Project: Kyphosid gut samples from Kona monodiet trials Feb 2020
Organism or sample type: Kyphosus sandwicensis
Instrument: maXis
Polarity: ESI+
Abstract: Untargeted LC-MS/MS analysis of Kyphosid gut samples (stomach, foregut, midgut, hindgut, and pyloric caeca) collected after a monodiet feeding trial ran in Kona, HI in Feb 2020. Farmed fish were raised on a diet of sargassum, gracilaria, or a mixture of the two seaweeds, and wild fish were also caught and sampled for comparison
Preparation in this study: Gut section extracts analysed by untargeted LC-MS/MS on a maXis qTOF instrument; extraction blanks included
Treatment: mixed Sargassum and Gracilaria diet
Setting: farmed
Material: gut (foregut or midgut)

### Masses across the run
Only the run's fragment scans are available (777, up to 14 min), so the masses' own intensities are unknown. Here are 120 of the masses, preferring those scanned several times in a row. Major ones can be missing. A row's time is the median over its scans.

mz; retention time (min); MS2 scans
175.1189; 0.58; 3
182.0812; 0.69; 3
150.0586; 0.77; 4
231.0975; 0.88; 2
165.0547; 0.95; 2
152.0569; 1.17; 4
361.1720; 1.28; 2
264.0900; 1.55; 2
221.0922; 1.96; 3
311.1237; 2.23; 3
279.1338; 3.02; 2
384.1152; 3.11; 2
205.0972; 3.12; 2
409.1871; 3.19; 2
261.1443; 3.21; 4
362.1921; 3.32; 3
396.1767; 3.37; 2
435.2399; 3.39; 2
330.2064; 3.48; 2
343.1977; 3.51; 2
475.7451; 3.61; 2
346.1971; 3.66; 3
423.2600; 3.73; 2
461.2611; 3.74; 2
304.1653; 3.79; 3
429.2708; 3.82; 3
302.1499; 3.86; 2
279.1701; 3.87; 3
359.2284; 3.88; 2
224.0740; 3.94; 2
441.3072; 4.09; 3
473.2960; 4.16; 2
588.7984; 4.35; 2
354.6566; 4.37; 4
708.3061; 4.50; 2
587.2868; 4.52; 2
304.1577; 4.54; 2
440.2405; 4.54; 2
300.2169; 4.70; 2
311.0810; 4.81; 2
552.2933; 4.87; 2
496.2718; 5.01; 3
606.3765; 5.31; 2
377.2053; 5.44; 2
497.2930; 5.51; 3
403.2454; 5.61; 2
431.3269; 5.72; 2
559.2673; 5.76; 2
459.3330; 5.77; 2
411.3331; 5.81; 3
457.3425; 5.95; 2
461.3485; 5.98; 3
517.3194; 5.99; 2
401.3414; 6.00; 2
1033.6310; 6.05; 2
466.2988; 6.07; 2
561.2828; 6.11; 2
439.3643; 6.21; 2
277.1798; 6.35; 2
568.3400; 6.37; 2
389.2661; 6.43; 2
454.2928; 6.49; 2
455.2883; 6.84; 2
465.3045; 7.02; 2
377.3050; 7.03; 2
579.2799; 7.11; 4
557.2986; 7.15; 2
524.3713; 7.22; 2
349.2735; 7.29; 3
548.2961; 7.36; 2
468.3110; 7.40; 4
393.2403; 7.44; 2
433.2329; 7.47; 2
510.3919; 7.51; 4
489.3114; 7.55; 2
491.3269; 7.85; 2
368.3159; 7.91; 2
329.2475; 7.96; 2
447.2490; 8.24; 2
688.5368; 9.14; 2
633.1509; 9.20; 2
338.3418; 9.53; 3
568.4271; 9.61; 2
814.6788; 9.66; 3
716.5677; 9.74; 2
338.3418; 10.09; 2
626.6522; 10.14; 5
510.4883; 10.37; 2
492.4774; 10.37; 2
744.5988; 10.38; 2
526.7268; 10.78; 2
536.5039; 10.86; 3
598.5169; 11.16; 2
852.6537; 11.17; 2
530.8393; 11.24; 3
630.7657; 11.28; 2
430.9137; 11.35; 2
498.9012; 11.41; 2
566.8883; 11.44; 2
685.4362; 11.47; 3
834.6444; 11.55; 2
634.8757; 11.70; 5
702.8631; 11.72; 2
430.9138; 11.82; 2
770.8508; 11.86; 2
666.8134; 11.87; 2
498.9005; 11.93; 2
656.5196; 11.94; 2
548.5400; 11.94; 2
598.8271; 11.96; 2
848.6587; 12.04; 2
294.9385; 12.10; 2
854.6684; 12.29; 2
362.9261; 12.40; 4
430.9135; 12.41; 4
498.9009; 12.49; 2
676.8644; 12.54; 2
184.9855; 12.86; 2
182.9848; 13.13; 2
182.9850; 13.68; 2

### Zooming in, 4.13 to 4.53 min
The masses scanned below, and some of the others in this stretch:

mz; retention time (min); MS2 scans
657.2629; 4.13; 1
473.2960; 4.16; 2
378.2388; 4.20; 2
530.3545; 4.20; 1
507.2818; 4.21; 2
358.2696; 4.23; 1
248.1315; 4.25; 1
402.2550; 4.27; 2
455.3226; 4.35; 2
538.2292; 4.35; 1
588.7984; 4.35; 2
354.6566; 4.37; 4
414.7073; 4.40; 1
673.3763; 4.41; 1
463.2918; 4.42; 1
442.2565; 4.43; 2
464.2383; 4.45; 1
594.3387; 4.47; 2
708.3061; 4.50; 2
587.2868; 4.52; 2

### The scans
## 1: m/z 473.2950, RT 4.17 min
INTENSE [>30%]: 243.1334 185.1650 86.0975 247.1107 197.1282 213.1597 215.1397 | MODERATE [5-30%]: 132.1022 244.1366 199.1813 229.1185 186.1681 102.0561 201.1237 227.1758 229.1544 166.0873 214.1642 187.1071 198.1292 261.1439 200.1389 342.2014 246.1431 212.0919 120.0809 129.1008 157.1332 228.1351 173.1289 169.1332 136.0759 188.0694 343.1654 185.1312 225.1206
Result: Ion C22H41N4O7+, likely [M+H]+ of C22H40N4O7; structure open. Estimated probability 0.96.
Assigned peaks: 247.1107 C16H13N3+•; 229.1544 C11H21N2O3+; 229.1185 C10H17N2O4+; 228.1351 C10H18N3O3+; 227.1758 C12H23N2O2+; 225.1206 C6H17N4O5+; 215.1397 C10H19N2O3+; 213.1597 C11H21N2O2+; 212.0919 C10H14NO4+; 201.1237 C9H17N2O3+; 200.1389 C9H18N3O2+; 199.1813 C11H23N2O+; 197.1282 C10H17N2O2+; 185.1650 C10H21N2O+; 173.1289 C8H17N2O2+; 169.1332 C9H17N2O+; 166.0873 C9H12NO2+; 157.1332 C8H17N2O+; 136.0759 C8H10NO+; 132.1022 C6H14NO2+; 120.0809 C8H10N+; 102.0561 C4H8NO2+; 86.0975 C5H12N+

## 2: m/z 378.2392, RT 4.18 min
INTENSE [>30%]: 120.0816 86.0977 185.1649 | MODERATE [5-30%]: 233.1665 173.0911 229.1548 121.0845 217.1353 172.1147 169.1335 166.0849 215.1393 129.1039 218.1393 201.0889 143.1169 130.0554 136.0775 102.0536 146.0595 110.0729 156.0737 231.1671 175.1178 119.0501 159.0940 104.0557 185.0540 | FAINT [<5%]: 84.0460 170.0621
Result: Ion C20H32N3O4+, likely [M+H]+ of C20H31N3O4; structure open. A better scan would help confirm this. Estimated probability 0.93.
Assigned peaks: 229.1548 C11H21N2O3+; 218.1393 C10H20NO4+; 215.1393 C10H19N2O3+; 185.1649 C10H21N2O+; 169.1335 C9H17N2O+; 146.0595 C9H8NO+; 120.0816 C8H10N+; 119.0501 C8H7O+
Chance of each structure for C20H31N3O4 [M+H]+: Val-Leu-Phe, CC(C)CC(NC(=O)C(N)C(C)C)C(=O)NC(Cc1ccccc1)C(=O)O: 17%; Val-Ile-Phe, CCC(C)C(NC(=O)C(N)C(C)C)C(=O)NC(Cc1ccccc1)C(=O)O: 7%; other: 76%

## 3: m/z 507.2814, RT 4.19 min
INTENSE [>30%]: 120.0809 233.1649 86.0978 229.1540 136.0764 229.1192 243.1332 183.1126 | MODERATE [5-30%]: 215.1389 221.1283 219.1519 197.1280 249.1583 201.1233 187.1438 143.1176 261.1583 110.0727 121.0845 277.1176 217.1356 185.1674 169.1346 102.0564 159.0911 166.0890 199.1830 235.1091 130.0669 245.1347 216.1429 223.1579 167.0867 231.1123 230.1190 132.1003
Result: Ion C25H39N4O7+, likely [M+H]+ of C25H38N4O7; structure open. Estimated probability 0.89.
Assigned peaks: 235.1091 C12H15N2O3+; 233.1649 C14H21N2O+; 230.1190 C14H16NO2+; 229.1192 C10H17N2O4+; 221.1283 C12H17N2O2+; 215.1389 C10H19N2O3+; 201.1233 C9H17N2O3+; 197.1280 C10H17N2O2+; 187.1438 C9H19N2O2+; 183.1126 C9H15N2O2+; 169.1346 C9H17N2O+; 167.0867 C13H11+; 159.0911 C10H11N2+; 143.1176 C7H15N2O+; 136.0764 C8H10NO+; 120.0809 C8H10N+

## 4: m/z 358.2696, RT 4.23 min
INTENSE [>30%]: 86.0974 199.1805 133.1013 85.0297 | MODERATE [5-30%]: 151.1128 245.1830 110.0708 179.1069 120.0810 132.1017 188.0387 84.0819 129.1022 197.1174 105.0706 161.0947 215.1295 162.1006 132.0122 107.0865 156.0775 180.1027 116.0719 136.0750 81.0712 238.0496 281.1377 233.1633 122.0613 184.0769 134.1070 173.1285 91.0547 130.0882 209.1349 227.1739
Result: Ion C18H36N3O4+, likely [M+H]+ of C18H35N3O4; structure open. A better scan would help confirm this. Estimated probability 0.92.
Assigned peaks: 199.1805 C11H23N2O+; 197.1174 C11H17O3+; 184.0769 C12H10NO+; 180.1027 C10H14NO2+; 179.1069 C11H15O2+; 173.1285 C8H17N2O2+; 156.0775 C6H10N3O2+; 151.1128 C10H15O+; 136.0750 C8H10NO+; 133.1013 C10H13+; 132.1017 C6H14NO2+; 129.1022 C6H13N2O+; 120.0810 C8H10N+; 110.0708 C5H8N3+; 107.0865 C8H11+; 105.0706 C8H9+; 91.0547 C7H7+; 86.0974 C5H12N+; 84.0819 C5H10N+
Chance of each structure for C18H35N3O4 [M+H]+: Leu-leu-leu, CC(C)CC(N)C(=O)NC(CC(C)C)C(=O)NC(CC(C)C)C(=O)O: 12%; Leu-Leu-Ile, CCC(C)C(NC(=O)C(CC(C)C)NC(=O)C(N)CC(C)C)C(=O)O: 3%; Ile-Ile-Ile, CCC(C)C(N)C(=O)NC(C(=O)NC(C(=O)O)C(C)CC)C(C)CC: 3%; other: 82%

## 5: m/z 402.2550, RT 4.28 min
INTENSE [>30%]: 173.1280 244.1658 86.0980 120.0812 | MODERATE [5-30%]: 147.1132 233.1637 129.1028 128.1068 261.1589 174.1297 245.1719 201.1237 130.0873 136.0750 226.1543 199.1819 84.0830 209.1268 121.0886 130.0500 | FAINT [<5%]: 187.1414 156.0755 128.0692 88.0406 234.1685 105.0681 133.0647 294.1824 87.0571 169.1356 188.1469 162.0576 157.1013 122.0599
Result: Fragments with one fitting formula: 147.1132 C6H15N2O2+, 130.0500 C5H8NO3+, 129.1028 C6H13N2O+, 120.0812 C8H10N+. No confident formula. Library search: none.

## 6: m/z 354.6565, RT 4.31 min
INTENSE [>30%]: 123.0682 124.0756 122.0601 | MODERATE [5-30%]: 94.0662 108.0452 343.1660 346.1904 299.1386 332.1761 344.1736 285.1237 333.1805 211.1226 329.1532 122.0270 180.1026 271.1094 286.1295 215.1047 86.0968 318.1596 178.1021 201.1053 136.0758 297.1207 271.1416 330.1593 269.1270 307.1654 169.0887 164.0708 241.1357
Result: Fragments with one fitting formula: 136.0758 C8H10NO+, 124.0756 C7H10NO+, 122.0601 C7H8NO+, 108.0452 C6H6NO+, 86.0968 C5H12N+. No confident formula. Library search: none.

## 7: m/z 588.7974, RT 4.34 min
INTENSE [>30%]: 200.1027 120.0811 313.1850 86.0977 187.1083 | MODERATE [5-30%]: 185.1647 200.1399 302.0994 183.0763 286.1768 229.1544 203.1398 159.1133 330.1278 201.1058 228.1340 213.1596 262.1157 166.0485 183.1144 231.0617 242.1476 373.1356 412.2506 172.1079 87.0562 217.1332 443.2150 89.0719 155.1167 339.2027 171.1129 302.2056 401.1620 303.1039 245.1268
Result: Fragments with one fitting formula: 172.1079 C7H14N3O2+, 171.1129 C8H15N2O2+, 159.1133 C7H15N2O2+, 120.0811 C8H10N+. No confident formula. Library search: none.

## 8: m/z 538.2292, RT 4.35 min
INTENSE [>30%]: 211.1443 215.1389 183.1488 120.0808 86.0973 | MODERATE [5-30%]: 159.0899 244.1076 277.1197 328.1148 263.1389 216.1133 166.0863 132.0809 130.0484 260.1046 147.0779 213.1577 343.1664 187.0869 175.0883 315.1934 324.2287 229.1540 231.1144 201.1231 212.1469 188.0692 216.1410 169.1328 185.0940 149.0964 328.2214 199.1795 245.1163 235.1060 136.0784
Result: Tentative composition C27H32N5O7+. Estimated probability 0.54.
Assigned peaks: 343.1664 C19H23N2O4+; 328.1148 C13H18N3O7+; 277.1197 C14H17N2O4+; 263.1389 C14H19N2O3+; 260.1046 C15H16O4+•; 244.1076 C13H14N3O2+; 216.1133 C12H14N3O+; 215.1389 C10H19N2O3+; 211.1443 C11H19N2O2+; 201.1231 C9H17N2O3+; 187.0869 C11H11N2O+; 183.1488 C10H19N2O+; 166.0863 C9H12NO2+; 149.0964 C10H13O+; 132.0809 C9H10N+; 120.0808 C8H10N+; 86.0973 C5H12N+

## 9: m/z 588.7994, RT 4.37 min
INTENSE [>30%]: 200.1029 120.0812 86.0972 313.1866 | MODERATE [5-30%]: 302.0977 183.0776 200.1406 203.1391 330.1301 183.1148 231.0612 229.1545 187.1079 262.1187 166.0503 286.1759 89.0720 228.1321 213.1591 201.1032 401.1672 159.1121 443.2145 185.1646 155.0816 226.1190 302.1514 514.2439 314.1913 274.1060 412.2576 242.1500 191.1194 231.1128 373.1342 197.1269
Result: Fragments with one fitting formula: 155.0816 C7H11N2O2+, 120.0812 C8H10N+, 86.0972 C5H12N+. No confident formula. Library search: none.

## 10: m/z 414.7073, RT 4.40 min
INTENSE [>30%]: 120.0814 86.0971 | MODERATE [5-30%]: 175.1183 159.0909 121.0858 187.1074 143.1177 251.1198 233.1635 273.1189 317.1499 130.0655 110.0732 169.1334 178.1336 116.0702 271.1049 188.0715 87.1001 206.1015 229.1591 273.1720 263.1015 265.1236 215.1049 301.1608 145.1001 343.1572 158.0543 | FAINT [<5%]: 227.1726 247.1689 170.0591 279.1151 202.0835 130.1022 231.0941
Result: Fragments with one fitting formula: 130.0655 C9H8N+, 120.0814 C8H10N+, 86.0971 C5H12N+. No confident formula. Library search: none.

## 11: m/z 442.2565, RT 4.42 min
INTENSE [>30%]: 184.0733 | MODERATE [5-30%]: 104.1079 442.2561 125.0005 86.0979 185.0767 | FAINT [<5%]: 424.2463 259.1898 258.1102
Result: Tentatively the lipid LPC 11:0;O (C19H40NO8P, [M+H]+). Estimated probability 0.62.
Assigned peaks: 442.2561 C19H41NO8P+ (precursor); 424.2463 C19H39NO7P+ loss of H2O; 184.0733 C5H15NO4P+; 125.0005 C2H6O4P+; 104.1079 C5H14NO+

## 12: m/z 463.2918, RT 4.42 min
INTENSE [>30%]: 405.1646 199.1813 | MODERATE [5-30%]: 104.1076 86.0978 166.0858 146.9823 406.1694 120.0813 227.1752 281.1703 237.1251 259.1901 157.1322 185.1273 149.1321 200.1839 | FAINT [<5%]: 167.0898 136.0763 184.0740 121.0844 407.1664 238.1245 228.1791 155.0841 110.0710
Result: Tentative composition C24H39N4O5+.

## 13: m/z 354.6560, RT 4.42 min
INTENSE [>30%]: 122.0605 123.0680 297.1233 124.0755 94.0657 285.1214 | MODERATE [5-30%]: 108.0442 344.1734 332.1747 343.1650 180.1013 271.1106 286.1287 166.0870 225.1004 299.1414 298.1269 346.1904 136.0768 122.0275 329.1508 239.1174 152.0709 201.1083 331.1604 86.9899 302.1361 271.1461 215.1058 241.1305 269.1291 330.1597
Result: Fragments with one fitting formula: 152.0709 C8H10NO2+, 124.0755 C7H10NO+, 122.0605 C7H8NO+, 108.0442 C6H6NO+, 94.0657 C6H8N+. No confident formula. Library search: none.

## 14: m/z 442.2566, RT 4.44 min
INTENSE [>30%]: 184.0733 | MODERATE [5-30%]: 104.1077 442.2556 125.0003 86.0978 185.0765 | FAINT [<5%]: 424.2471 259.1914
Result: Tentatively the lipid LPC 11:0;O (C19H40NO8P, [M+H]+). Estimated probability 0.62.
Assigned peaks: 442.2556 C19H41NO8P+ (precursor); 184.0733 C5H15NO4P+; 125.0003 C2H6O4P+; 104.1077 C5H14NO+

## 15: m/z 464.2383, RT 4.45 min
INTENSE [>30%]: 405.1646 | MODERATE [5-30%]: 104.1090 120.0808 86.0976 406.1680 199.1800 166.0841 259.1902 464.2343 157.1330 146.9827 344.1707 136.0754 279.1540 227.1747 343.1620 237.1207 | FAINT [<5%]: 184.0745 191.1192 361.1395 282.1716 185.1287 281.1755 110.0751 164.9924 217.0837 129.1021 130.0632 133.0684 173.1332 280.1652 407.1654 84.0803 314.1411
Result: Elutes with scan 11, and the two masses fit one molecule, C19H40NO8P, as [M+H]+ there and [M+Na]+ here. Tentatively the lipid LPC 11:0;O (C19H40NO8P, [M+Na]+). A better scan would help confirm this. Estimated probability 0.71.
Assigned peaks: 464.2343 C19H40NNaO8P+ (precursor); 405.1646 C16H31NaO8P+ loss of C3H9N; 361.1395 C14H27NaO7P+; 281.1755 C16H25O4+; 259.1902 C14H27O4+; 166.0841 C7H13NNaO2+; 146.9827 C2H5NaO4P+; 136.0754 C8H10NO+; 120.0808 C8H10N+; 86.0976 C5H12N+

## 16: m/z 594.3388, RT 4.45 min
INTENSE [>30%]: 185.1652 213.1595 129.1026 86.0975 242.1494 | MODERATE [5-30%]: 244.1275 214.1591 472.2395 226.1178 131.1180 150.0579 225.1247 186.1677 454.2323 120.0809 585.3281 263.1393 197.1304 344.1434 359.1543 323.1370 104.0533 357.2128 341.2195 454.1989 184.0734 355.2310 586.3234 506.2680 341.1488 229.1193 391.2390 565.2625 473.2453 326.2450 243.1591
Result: Fragments with one fitting formula: 131.1180 C6H15N2O+, 129.1026 C6H13N2O+, 120.0809 C8H10N+. No confident formula. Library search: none.

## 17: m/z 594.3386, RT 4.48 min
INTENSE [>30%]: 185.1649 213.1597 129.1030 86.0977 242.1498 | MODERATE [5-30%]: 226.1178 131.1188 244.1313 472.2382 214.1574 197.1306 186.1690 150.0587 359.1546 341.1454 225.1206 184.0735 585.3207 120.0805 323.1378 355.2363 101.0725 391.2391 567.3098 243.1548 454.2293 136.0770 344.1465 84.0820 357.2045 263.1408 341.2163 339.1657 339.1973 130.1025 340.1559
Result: Fragments with one fitting formula: 129.1030 C6H13N2O+, 120.0805 C8H10N+. No confident formula. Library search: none.

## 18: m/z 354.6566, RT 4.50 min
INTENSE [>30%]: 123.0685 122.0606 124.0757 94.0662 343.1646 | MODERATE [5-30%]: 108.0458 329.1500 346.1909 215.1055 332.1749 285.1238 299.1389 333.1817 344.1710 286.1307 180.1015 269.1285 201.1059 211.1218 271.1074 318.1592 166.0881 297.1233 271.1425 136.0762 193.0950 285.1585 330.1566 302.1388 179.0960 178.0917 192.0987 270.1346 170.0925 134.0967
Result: Fragments with one fitting formula: 136.0762 C8H10NO+, 134.0967 C9H12N+, 124.0757 C7H10NO+, 122.0606 C7H8NO+. No confident formula. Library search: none.

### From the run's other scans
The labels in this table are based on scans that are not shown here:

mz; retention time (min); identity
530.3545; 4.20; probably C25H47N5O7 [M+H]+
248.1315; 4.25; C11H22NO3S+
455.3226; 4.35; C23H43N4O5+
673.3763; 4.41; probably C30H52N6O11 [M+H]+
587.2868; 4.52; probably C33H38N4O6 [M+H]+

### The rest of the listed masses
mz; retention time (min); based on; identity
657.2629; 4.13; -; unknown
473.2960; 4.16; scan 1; probably C22H40N4O7 [M+H]+
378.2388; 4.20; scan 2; probably C20H31N3O4 [M+H]+
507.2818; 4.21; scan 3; probably C25H38N4O7 [M+H]+
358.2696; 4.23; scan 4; probably C18H35N3O4 [M+H]+
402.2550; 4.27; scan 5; unknown
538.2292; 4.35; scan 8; tentatively C27H32N5O7+
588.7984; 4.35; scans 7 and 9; unknown
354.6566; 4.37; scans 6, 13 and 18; unknown
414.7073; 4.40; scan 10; unknown
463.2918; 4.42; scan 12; tentatively C24H39N4O5+
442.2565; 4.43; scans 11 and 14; tentatively LPC 11:0;O, C19H40NO8P [M+H]+
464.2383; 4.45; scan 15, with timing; probably [M+Na]+ of the molecule that gives 442.2565 (tentatively LPC 11:0;O)
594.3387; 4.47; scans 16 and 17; unknown
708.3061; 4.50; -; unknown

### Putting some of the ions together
- At 4.43 min, 2 masses probably come from one molecule, tentatively LPC 11:0;O (C19H40NO8P): 442.2565 [M+H]+ and 464.2383 [M+Na]+.